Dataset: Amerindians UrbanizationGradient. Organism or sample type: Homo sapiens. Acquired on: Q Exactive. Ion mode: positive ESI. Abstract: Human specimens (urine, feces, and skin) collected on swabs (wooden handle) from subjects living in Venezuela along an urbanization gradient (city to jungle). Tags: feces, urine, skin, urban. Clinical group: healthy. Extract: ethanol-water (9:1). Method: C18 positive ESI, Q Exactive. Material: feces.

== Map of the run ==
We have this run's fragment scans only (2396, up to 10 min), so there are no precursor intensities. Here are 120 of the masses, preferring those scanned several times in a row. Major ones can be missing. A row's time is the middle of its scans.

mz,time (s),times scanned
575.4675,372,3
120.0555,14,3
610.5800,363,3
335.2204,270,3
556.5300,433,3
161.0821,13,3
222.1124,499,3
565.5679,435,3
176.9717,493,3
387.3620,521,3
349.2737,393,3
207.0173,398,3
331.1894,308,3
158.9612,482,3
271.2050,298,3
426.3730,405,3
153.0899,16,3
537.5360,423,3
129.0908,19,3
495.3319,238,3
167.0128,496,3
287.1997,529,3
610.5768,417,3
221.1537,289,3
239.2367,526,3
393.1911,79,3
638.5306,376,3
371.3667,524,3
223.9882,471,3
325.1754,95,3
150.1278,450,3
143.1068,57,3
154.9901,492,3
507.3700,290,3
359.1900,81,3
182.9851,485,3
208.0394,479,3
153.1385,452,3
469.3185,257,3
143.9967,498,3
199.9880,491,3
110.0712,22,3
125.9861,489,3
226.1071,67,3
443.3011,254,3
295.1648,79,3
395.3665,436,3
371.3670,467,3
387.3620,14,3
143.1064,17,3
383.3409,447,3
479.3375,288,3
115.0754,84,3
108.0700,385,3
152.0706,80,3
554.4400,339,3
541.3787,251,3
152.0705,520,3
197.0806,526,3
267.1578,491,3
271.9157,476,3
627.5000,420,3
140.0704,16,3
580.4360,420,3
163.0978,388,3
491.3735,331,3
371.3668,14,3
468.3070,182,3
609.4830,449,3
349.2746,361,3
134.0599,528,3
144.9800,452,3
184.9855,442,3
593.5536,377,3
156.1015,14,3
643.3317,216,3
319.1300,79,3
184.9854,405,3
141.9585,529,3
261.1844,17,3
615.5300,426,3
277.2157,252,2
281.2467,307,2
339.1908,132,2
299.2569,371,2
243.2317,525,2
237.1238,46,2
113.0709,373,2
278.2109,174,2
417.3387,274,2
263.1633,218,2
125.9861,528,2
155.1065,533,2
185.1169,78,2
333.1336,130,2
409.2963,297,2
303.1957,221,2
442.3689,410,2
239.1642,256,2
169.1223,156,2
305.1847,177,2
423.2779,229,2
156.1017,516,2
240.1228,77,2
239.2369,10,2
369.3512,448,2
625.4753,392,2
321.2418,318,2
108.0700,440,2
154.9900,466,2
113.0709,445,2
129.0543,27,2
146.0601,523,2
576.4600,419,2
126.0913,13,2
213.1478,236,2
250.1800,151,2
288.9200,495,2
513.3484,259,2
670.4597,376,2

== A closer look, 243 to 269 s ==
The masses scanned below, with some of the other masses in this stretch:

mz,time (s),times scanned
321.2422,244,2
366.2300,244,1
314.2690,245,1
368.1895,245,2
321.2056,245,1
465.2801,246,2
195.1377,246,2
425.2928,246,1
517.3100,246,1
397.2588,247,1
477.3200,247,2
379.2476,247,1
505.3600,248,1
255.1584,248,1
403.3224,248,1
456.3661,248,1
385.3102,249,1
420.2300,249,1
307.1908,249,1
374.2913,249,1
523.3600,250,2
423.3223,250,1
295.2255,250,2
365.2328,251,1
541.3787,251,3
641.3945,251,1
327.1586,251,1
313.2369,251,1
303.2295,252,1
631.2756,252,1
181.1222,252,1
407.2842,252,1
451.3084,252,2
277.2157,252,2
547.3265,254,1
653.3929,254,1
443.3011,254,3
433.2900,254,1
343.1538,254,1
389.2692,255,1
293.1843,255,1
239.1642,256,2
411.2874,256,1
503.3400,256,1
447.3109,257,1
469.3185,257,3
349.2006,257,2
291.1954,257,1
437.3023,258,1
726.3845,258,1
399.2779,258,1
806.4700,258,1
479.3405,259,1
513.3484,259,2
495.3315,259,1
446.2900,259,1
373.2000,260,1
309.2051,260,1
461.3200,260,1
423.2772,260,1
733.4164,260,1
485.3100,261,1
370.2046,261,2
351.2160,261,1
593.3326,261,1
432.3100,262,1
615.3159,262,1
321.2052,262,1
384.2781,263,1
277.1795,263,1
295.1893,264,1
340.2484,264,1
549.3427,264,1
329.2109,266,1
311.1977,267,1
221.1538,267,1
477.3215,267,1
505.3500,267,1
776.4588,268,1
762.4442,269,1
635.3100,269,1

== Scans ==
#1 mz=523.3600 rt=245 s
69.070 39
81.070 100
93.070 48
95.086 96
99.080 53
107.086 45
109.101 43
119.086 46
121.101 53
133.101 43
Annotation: Small ions: 133.101 C10H13+, 119.086 C9H11+, 109.101 C8H13+, 107.086 C8H11+, 95.086 C7H11+, 93.070 C7H9+, 81.070 C6H9+, 69.070 C5H9+. Formula candidates: C30H51O7+, score 0.33; C34H51O2S+, score 0.09.

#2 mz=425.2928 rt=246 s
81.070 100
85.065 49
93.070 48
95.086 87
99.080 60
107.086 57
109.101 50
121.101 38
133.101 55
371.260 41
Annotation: Likely formula C24H40O6 ([M+H]+, ion C24H41O6+).
Ranked candidates for C24H40O6 [M+H]+: muqubilone, CC(=O)CCCC(C)(C)C(=O)CCC(C)=CCCC1(C)CCC(C(C)C(=O)O)OO1, p=0.23 | CCC1C(CCCCCCC2(C)CC(C)(CC(=O)O)OO2)C2C(O)C(O)C=C(C)C12, p=0.04 | none of these, p=0.73
Annotated peaks: m/z 81.070 C6H9+ | m/z 85.065 C5H9O+ | m/z 93.070 C7H9+ | m/z 95.086 C7H11+ | m/z 99.080 C6H11O+ | m/z 107.086 C8H11+ | m/z 109.101 C8H13+ | m/z 133.101 C10H13+ | m/z 371.260 C24H35O3+

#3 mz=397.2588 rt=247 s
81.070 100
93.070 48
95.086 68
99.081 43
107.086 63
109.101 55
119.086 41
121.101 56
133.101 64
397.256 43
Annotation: Ion formula C22H37O6+; adduct and structure open.
Annotated peaks: m/z 81.070 C6H9+ | m/z 93.070 C7H9+ | m/z 95.086 C7H11+ | m/z 99.081 C6H11O+ | m/z 107.086 C8H11+ | m/z 109.101 C8H13+ | m/z 119.086 C9H11+ | m/z 133.101 C10H13+ | m/z 397.256 C22H37O6+ precursor

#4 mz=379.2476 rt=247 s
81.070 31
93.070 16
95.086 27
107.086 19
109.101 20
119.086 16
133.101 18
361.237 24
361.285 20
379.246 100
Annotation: Likely formula C22H34O5 ([M+H]+, ion C22H35O5+).
Ranked candidates for C22H34O5 [M+H]+: CC(=O)OCC1=CC(=O)CC2C1(C)CCC(C)C2(C)CCC(C)CC(=O)O, p=0.25 | CCC(C=CC=CCC=CCCCCCCCC=O)C(CC(=O)O)C(=O)O, p=0.03 | Pleuromutilin, C=CC1(C)CC(OC(=O)CO)C2(C)C(C)CCC3(CCC(=O)C32)C(C)C1O, p=0.03 | none of these, p=0.69
Annotated peaks: m/z 81.070 C6H9+ | m/z 93.070 C7H9+ | m/z 95.086 C7H11+ | m/z 107.086 C8H11+ | m/z 109.101 C8H13+ | m/z 119.086 C9H11+ | m/z 133.101 C10H13+ | m/z 361.237 C22H33O4+ | m/z 379.246 C22H35O5+ precursor

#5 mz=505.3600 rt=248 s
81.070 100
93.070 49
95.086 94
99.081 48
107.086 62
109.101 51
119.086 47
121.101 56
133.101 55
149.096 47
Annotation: Small ions: 133.101 C10H13+, 119.086 C9H11+, 109.101 C8H13+, 107.086 C8H11+, 95.086 C7H11+, 93.070 C7H9+, 81.070 C6H9+.

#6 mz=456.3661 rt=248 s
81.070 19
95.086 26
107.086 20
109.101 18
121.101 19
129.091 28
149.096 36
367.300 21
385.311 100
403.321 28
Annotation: [M+NH4]+ of C26H46O5; a weak lead is CC(O)C(O)CCC(C)C1CCC2C3C(O)CC4CC(O)CCC4(C)C3CC(O)C12C or something close to it. Likely class: Steroids and steroid derivatives.
Ranked candidates for C26H46O5 [M+NH4]+: CC(O)C(O)CCC(C)C1CCC2C3C(O)CC4CC(O)CCC4(C)C3CC(O)C12C, p=0.22 | CC(CCC(O)CCO)C1CCC2C3C(O)CC4CC(O)CCC4(C)C3CC(O)C12C, p=0.13 | none of these, p=0.65
Annotated peaks: m/z 81.070 C6H9+ | m/z 95.086 C7H11+ | m/z 107.086 C8H11+ | m/z 109.101 C8H13+ | m/z 129.091 C7H13O2+ | m/z 149.096 C10H13O+ | m/z 367.300 C26H39O+ | m/z 385.311 C26H41O2+ | m/z 403.321 C26H43O3+

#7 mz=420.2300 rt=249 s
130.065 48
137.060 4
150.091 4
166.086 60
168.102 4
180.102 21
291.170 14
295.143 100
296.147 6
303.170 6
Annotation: Likely formula C25H29N3O3 ([M+H]+, ion C25H30N3O3+).
Annotated peaks: m/z 130.065 C9H8N+ | m/z 166.086 C9H12NO2+ | m/z 168.102 C9H14NO2+ | m/z 180.102 C10H14NO2+ | m/z 291.170 C16H23N2O3+ | m/z 295.143 C18H19N2O2+ | m/z 303.170 C17H23N2O3+

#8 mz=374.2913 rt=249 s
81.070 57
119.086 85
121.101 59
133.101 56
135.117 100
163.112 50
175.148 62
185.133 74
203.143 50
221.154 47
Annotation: Likely formula C20H36O5 ([M+NH4]+, ion C20H40NO5+).
Annotated peaks: m/z 81.070 C6H9+ | m/z 119.086 C9H11+ | m/z 133.101 C10H13+ | m/z 135.117 C10H15+ | m/z 163.112 C11H15O+ | m/z 175.148 C13H19+ | m/z 185.133 C14H17+ | m/z 203.143 C14H19O+

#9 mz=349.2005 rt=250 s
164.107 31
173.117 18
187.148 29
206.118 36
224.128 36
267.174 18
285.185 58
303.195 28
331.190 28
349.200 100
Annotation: Likely formula C20H28O5 ([M+H]+, ion C20H29O5+).
Ranked candidates for C20H28O5 [M+H]+: Gibberellin A14, C=C1CC23CC1CCC2C1(C)CCC(O)C(C)(C(=O)O)C1C3C(=O)O, p=0.32 | none of these, p=0.68
Annotated peaks: m/z 173.117 C9H17O3+ | m/z 187.148 C14H19+ | m/z 267.174 C19H23O+ | m/z 285.185 C19H25O2+ | m/z 303.195 C19H27O3+ | m/z 331.190 C20H27O4+ | m/z 349.200 C20H29O5+ precursor

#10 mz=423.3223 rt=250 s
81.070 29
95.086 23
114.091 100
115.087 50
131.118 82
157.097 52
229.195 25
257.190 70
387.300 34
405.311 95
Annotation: Likely formula C24H42N2O4 ([M+H]+, ion C24H43N2O4+).
Annotated peaks: m/z 81.070 C6H9+ | m/z 95.086 C7H11+ | m/z 114.091 C6H12NO+ | m/z 115.087 C5H11N2O+ | m/z 131.118 C6H15N2O+ | m/z 157.097 C7H13N2O2+ | m/z 229.195 C17H25+ | m/z 387.300 C24H39N2O2+ | m/z 405.311 C24H41N2O3+

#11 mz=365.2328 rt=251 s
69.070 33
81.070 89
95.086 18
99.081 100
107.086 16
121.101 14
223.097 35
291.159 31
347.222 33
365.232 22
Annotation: Likely formula C21H32O5 ([M+H]+, ion C21H33O5+).
Ranked candidates for C21H32O5 [M+H]+: CC(C)=CCC(O)C1(O)C(O)=C(C(=O)CC(C)C)C(=O)C1CC=C(C)C, p=0.24 | CCC(C)C(=O)C1=C(O)C(O)(C(O)CC=C(C)C)C(CC=C(C)C)C1=O, p=0.12 | CC(C)=CCC1=C(O)C(O)(CCC(C)C)C(=O)C(C(=O)CC(C)C)=C1O, p=0.04 | none of these, p=0.60
Annotated peaks: m/z 69.070 C5H9+ | m/z 81.070 C6H9+ | m/z 95.086 C7H11+ | m/z 99.081 C6H11O+ | m/z 107.086 C8H11+ | m/z 223.097 C12H15O4+ | m/z 291.159 C17H23O4+ | m/z 347.222 C21H31O4+ | m/z 365.232 C21H33O5+ precursor

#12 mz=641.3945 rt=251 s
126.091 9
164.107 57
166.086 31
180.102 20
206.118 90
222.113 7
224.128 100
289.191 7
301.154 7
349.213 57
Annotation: Best ion formula, uncertain: C35H53N4O7+. A better scan would help confirm this.
Annotated peaks: m/z 126.091 C7H12NO+ | m/z 164.107 C10H14NO+ | m/z 166.086 C9H12NO2+ | m/z 180.102 C10H14NO2+ | m/z 206.118 C12H16NO2+ | m/z 222.113 C12H16NO3+ | m/z 224.128 C12H18NO3+ | m/z 289.191 C17H25N2O2+ | m/z 301.154 C17H21N2O3+ | m/z 349.213 C19H29N2O4+

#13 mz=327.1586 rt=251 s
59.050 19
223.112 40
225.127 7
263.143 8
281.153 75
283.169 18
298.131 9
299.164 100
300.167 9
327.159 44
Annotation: Ion formula C20H23O4+; adduct and structure open.
Annotated peaks: m/z 59.050 C3H7O+ | m/z 223.112 C16H15O+ | m/z 225.127 C16H17O+ | m/z 263.143 C19H19O+ | m/z 281.153 C19H21O2+ | m/z 283.169 C19H23O2+ | m/z 299.164 C19H23O3+ | m/z 327.159 C20H23O4+ precursor

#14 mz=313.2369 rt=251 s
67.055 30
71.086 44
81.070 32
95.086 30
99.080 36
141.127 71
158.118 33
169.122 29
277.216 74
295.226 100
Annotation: Ion formula C18H33O4+; adduct and structure open.
Annotated peaks: m/z 67.055 C5H7+ | m/z 71.086 C5H11+ | m/z 81.070 C6H9+ | m/z 95.086 C7H11+ | m/z 99.080 C6H11O+ | m/z 141.127 C9H17O+ | m/z 169.122 C10H17O2+ | m/z 277.216 C18H29O2+ | m/z 295.226 C18H31O3+

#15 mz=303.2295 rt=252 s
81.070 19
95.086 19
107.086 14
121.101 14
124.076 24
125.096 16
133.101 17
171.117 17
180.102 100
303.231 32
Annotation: Ion formula C20H31O2+; adduct and structure open.
Annotated peaks: m/z 81.070 C6H9+ | m/z 95.086 C7H11+ | m/z 107.086 C8H11+ | m/z 125.096 C8H13O+ | m/z 133.101 C10H13+ | m/z 171.117 C13H15+ | m/z 303.231 C20H31O2+ precursor

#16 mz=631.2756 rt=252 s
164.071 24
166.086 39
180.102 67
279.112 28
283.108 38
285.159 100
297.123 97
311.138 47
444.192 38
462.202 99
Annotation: Unassigned.

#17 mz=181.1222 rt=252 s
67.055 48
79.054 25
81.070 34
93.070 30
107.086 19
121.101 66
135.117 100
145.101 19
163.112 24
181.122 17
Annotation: Neutral losses: H2O to 163.112, 2 H2O to 145.101, CH2O2 to 135.117. Formula candidates: C11H17O2+, score 0.90. Under C11H17O2+: fragments: 163.112 C11H15O+, 145.101 C11H13+, 135.117 C10H15+, 107.086 C8H11+, 93.070 C7H9+, 81.070 C6H9+, 79.054 C6H7+, 67.055 C5H7+.

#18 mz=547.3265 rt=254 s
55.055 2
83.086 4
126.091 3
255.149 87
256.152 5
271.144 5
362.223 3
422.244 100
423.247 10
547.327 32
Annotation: Likely formula C32H42N4O4 ([M+H]+, ion C32H43N4O4+). Likely class: Tetrapyrroles and derivatives.
Annotated peaks: m/z 255.149 C16H19N2O+ | m/z 271.144 C16H19N2O2+ | m/z 422.244 C25H32N3O3+ | m/z 547.327 C32H43N4O4+ precursor

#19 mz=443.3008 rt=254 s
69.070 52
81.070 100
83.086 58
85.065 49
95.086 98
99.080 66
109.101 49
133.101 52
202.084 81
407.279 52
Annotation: Best ion formula, uncertain: C24H43O7+.
Annotated peaks: m/z 69.070 C5H9+ | m/z 81.070 C6H9+ | m/z 83.086 C6H11+ | m/z 85.065 C5H9O+ | m/z 95.086 C7H11+ | m/z 99.080 C6H11O+ | m/z 109.101 C8H13+ | m/z 133.101 C10H13+ | m/z 407.279 C24H39O5+

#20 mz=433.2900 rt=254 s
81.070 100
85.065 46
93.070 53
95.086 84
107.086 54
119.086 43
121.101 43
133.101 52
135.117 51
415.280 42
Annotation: Neutral losses: H2O to 415.280. Formula candidates: C21H41N2O7+, score 0.54. The first would be C21H40N2O7 as [M+H]+. Under C21H41N2O7+: fragment formulas: 415.280 C21H39N2O6+, 135.117 C10H15+, 133.101 C10H13+, 119.086 C9H11+, 107.086 C8H11+, 95.086 C7H11+, 93.070 C7H9+, 85.065 C5H9O+, 81.070 C6H9+.

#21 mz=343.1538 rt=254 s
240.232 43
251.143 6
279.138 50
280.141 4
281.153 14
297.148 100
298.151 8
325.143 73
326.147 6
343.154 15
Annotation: Ion formula C20H23O5+; adduct and structure open.
Annotated peaks: m/z 251.143 C18H19O+ | m/z 279.138 C19H19O2+ | m/z 281.153 C19H21O2+ | m/z 297.148 C19H21O3+ | m/z 325.143 C20H21O4+ | m/z 343.154 C20H23O5+ precursor

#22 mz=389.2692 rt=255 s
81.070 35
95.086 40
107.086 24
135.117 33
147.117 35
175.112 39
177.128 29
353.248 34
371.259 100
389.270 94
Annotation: Ion formula C24H37O4+; adduct and structure open. Likely class: Steroids and steroid derivatives.
Annotated peaks: m/z 81.070 C6H9+ | m/z 95.086 C7H11+ | m/z 107.086 C8H11+ | m/z 135.117 C10H15+ | m/z 147.117 C11H15+ | m/z 175.112 C12H15O+ | m/z 177.128 C12H17O+ | m/z 353.248 C24H33O2+ | m/z 371.259 C24H35O3+ | m/z 389.270 C24H37O4+ precursor

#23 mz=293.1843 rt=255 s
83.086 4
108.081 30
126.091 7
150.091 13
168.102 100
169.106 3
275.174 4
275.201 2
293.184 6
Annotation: Ion formula C16H25N2O3+; adduct and structure open.
Annotated peaks: m/z 108.081 C7H10N+ | m/z 126.091 C7H12NO+ | m/z 150.091 C9H12NO+ | m/z 168.102 C9H14NO2+ | m/z 275.174 C16H23N2O2+ | m/z 293.184 C16H25N2O3+ precursor

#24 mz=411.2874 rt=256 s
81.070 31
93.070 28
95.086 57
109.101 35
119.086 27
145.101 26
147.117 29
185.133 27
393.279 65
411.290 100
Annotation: Best ion formula, uncertain: C27H39O3+.
Annotated peaks: m/z 81.070 C6H9+ | m/z 93.070 C7H9+ | m/z 95.086 C7H11+ | m/z 109.101 C8H13+ | m/z 119.086 C9H11+ | m/z 145.101 C11H13+ | m/z 147.117 C11H15+ | m/z 185.133 C14H17+ | m/z 393.279 C27H37O2+ | m/z 411.290 C27H39O3+ precursor

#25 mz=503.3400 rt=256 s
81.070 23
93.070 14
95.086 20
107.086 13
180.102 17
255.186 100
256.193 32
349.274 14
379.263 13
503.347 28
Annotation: Best ion formula, uncertain: C30H47O6+. A better scan would help confirm this.
Annotated peaks: m/z 81.070 C6H9+ | m/z 93.070 C7H9+ | m/z 95.086 C7H11+ | m/z 107.086 C8H11+ | m/z 349.274 C22H37O3+

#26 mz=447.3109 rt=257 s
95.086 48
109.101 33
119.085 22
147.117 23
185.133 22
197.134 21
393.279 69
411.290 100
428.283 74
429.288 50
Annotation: Ion formula C27H43O5+; adduct and structure open. Likely class: Steroids and steroid derivatives.
Annotated peaks: m/z 95.086 C7H11+ | m/z 109.101 C8H13+ | m/z 119.085 C9H11+ | m/z 147.117 C11H15+ | m/z 185.133 C14H17+ | m/z 197.134 C15H17+ | m/z 393.279 C27H37O2+ | m/z 411.290 C27H39O3+

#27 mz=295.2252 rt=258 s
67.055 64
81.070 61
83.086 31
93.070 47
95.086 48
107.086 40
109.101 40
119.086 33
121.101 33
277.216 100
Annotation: Ion formula C18H31O3+; adduct and structure open.
Annotated peaks: m/z 67.055 C5H7+ | m/z 81.070 C6H9+ | m/z 83.086 C6H11+ | m/z 93.070 C7H9+ | m/z 95.086 C7H11+ | m/z 107.086 C8H11+ | m/z 109.101 C8H13+ | m/z 119.086 C9H11+ | m/z 277.216 C18H29O2+

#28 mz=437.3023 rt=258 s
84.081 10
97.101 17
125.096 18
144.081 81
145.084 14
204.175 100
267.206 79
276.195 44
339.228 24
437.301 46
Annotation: Likely formula C24H40N2O5 ([M+H]+, ion C24H41N2O5+).
Annotated peaks: m/z 84.081 C5H10N+ | m/z 97.101 C7H13+ | m/z 125.096 C8H13O+ | m/z 144.081 C10H10N+ | m/z 204.175 C14H22N+ | m/z 267.206 C15H27N2O2+ | m/z 276.195 C17H26NO2+ | m/z 339.228 C18H31N2O4+ | m/z 437.301 C24H41N2O5+ precursor

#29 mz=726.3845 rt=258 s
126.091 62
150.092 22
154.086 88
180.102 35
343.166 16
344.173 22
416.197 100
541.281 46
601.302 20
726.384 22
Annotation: Not annotated.

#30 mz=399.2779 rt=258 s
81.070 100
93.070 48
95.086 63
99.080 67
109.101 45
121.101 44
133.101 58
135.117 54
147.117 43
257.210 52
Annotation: Small ions: 147.117 C11H15+, 135.117 C10H15+, 133.101 C10H13+, 109.101 C8H13+, 95.086 C7H11+, 93.070 C7H9+, 81.070 C6H9+.

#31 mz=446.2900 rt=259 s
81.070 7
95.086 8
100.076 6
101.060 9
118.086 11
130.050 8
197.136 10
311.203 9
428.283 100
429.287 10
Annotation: Ion formula C26H40NO5+; adduct and structure open. A better scan would help confirm this.

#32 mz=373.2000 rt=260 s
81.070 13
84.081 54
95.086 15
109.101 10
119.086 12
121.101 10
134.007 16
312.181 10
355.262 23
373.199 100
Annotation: Small ions: 119.086 C9H11+, 109.101 C8H13+, 95.086 C7H11+, 84.081 C5H10N+, 81.070 C6H9+. Often a marker: 84.081 (lysine or pipecolate immonium); isomers are possible.

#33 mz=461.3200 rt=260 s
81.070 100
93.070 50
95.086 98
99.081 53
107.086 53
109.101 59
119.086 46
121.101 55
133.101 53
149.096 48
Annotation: Small ions: 133.101 C10H13+, 119.086 C9H11+, 109.101 C8H13+, 107.086 C8H11+, 95.086 C7H11+, 93.070 C7H9+, 81.070 C6H9+.

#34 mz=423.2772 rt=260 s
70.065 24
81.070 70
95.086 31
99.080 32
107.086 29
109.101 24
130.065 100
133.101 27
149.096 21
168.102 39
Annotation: Small ions: 133.101 C10H13+, 130.065 C9H8N+, 109.101 C8H13+, 107.086 C8H11+, 95.086 C7H11+, 81.070 C6H9+, 70.065 C4H8N+. Often a marker: 130.065 (indole methylene), 70.065 (proline immonium); isomers are possible. Formula candidates: C25H35N4O2+, score 0.08.

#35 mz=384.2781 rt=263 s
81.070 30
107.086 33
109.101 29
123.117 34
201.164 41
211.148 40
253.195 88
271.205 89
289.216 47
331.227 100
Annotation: Likely formula C21H34O5 ([M+NH4]+, ion C21H38NO5+).
Ranked candidates for C21H34O5 [M+NH4]+: COC(=O)C1(C)CCCC2(C)C1CCC13OC(CC21)C(O)(C(C)C)C3O, p=0.21 | COC(=O)C1(C)CCCC2(C)C1CCC1(O)C2CC2OC2(C(C)C)C1O, p=0.06 | COC(=O)C1(C)CCCC2(C)C1CCC1(O)C2CC(O)C2(C(C)C)OC12, p=0.04 | COC(=O)C1(C)CCCC2(C)C1CC(O)C13OC1C(O)(C(C)C)CCC23, p=0.03 | none of these, p=0.66
Annotated peaks: m/z 81.070 C6H9+ | m/z 107.086 C8H11+ | m/z 109.101 C8H13+ | m/z 123.117 C9H15+ | m/z 201.164 C15H21+ | m/z 211.148 C16H19+ | m/z 253.195 C19H25+ | m/z 271.205 C19H27O+ | m/z 289.216 C19H29O2+ | m/z 331.227 C21H31O3+

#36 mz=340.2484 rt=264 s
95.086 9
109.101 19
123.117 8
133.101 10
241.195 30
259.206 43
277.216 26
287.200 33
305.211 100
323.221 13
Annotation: Level 3: related to the [M+NH4]+ ion of Isolactarorufin, CC1(C)CC2C(C1)C(C)(O)C13CC1(COC3=O)C2O, with +C4H8 (+56.0626 Da). 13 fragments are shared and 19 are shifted. That gives C19H30O4 ([M+NH4]+). The formula is firmer than the structure.
Annotated peaks: m/z 95.086 C7H11+ | m/z 123.117 C9H15+ | m/z 133.101 C10H13+ | m/z 241.195 C18H25+ | m/z 259.206 C18H27O+ | m/z 277.216 C18H29O2+ | m/z 287.200 C19H27O2+ | m/z 305.211 C19H29O3+ | m/z 323.221 C19H31O4+

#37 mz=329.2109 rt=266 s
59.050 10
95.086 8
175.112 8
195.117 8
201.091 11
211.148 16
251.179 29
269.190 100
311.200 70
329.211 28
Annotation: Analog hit: 9-hydroxy-7-(2-hydroxypropan-2-yl)-1,4a-dimethyl-2,3,4,9,10,10a-hexahydrophenanthrene-1-carboxylic acid | CC(C)(O)c1ccc2c(c1)C(O)CC1C(C)(C(=O)O)CCCC21C | [M+H-H2O]+ | delta +14.0157 | +CH2. (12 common, 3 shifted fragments) That gives C21H29O3+. Probably one more CH2 (methylated form or homolog); the site is not known. The link is tentative.
Annotated peaks: m/z 59.050 C3H7O+ | m/z 95.086 C7H11+ | m/z 175.112 C12H15O+ | m/z 195.117 C15H15+ | m/z 211.148 C16H19+ | m/z 251.179 C19H23+ | m/z 269.190 C19H25O+ | m/z 311.200 C21H27O2+ | m/z 329.211 C21H29O3+ precursor

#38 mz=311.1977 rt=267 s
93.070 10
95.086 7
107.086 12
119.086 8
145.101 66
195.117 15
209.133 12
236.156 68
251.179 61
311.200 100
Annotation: Best ion formula, uncertain: C21H27O2+.
Annotated peaks: m/z 93.070 C7H9+ | m/z 95.086 C7H11+ | m/z 107.086 C8H11+ | m/z 119.086 C9H11+ | m/z 145.101 C11H13+ | m/z 195.117 C15H15+ | m/z 209.133 C16H17+ | m/z 236.156 C18H20+• | m/z 251.179 C19H23+ | m/z 311.200 C21H27O2+ precursor

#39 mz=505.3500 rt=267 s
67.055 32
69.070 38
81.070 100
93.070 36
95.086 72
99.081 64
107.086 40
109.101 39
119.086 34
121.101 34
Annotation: Ion formula C30H49O6+; adduct and structure open.
Annotated peaks: m/z 67.055 C5H7+ | m/z 69.070 C5H9+ | m/z 81.070 C6H9+ | m/z 93.070 C7H9+ | m/z 95.086 C7H11+ | m/z 99.081 C6H11O+ | m/z 107.086 C8H11+ | m/z 109.101 C8H13+ | m/z 119.086 C9H11+

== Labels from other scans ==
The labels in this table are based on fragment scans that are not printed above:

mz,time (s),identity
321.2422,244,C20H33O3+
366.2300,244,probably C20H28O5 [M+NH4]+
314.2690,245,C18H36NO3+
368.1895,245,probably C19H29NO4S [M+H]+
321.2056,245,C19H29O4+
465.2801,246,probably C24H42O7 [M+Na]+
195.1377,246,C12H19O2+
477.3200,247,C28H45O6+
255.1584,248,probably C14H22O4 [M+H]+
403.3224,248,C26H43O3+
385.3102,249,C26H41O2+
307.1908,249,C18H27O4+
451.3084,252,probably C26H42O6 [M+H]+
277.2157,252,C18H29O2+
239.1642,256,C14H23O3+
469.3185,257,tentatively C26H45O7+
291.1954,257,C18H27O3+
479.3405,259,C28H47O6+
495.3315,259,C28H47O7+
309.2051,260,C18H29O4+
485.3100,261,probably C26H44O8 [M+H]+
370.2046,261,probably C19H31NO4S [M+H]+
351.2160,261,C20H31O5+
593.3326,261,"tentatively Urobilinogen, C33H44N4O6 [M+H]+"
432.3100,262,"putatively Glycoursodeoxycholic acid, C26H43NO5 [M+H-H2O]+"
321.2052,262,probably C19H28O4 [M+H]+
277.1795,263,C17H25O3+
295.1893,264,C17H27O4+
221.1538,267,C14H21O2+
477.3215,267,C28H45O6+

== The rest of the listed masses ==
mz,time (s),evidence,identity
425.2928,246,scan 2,probably C24H40O6 [M+H]+
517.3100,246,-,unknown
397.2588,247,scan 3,C22H37O6+
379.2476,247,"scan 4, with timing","probably C22H34O5 [M+H]+, though it may just be [M+Na]+ of the molecule that gives 374.2913 (C20H36O5)"
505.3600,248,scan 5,unknown
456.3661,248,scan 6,"tentatively CC(O)C(O)CCC(C)C1CCC2C3C(O)CC4CC(O)CCC4(C)C3CC(O)C12C or an isomer, C26H46O5 [M+NH4]+"
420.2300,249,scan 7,probably C25H29N3O3 [M+H]+
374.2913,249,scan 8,probably C20H36O5 [M+NH4]+
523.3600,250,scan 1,unknown
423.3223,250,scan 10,probably C24H42N2O4 [M+H]+
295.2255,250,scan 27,C18H31O3+
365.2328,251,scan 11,probably C21H32O5 [M+H]+
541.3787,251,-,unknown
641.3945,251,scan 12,tentatively C35H53N4O7+
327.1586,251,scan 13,C20H23O4+
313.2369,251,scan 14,C18H33O4+
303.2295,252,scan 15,C20H31O2+
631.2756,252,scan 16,unknown
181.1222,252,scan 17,unknown
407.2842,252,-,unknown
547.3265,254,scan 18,probably C32H42N4O4 [M+H]+
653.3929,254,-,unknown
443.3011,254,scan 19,tentatively C24H43O7+
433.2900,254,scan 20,unknown
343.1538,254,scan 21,C20H23O5+
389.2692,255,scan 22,C24H37O4+
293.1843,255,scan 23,C16H25N2O3+
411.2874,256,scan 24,tentatively C27H39O3+
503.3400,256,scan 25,tentatively C30H47O6+
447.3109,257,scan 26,C27H43O5+
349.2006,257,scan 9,probably C20H28O5 [M+H]+
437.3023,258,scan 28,probably C24H40N2O5 [M+H]+
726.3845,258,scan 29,unknown
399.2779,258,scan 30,unknown
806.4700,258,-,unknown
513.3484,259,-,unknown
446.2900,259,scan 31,probably C26H40NO5+
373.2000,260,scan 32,unknown
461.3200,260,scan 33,unknown
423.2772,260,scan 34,unknown
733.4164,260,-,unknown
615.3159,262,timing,probably [M+Na]+ of the molecule that gives 593.3326 (tentatively Urobilinogen)
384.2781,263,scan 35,probably C21H34O5 [M+NH4]+
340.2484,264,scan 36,probably C19H30O4 [M+NH4]+
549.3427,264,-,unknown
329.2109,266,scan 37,C21H29O3+
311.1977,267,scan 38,tentatively C21H27O2+
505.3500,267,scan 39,C30H49O6+
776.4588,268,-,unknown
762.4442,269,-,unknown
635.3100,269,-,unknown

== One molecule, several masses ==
- At 261 s, 2 masses probably come from one molecule, tentatively Urobilinogen (C33H44N4O6): 593.3326 [M+H]+ and 615.3159 [M+Na]+.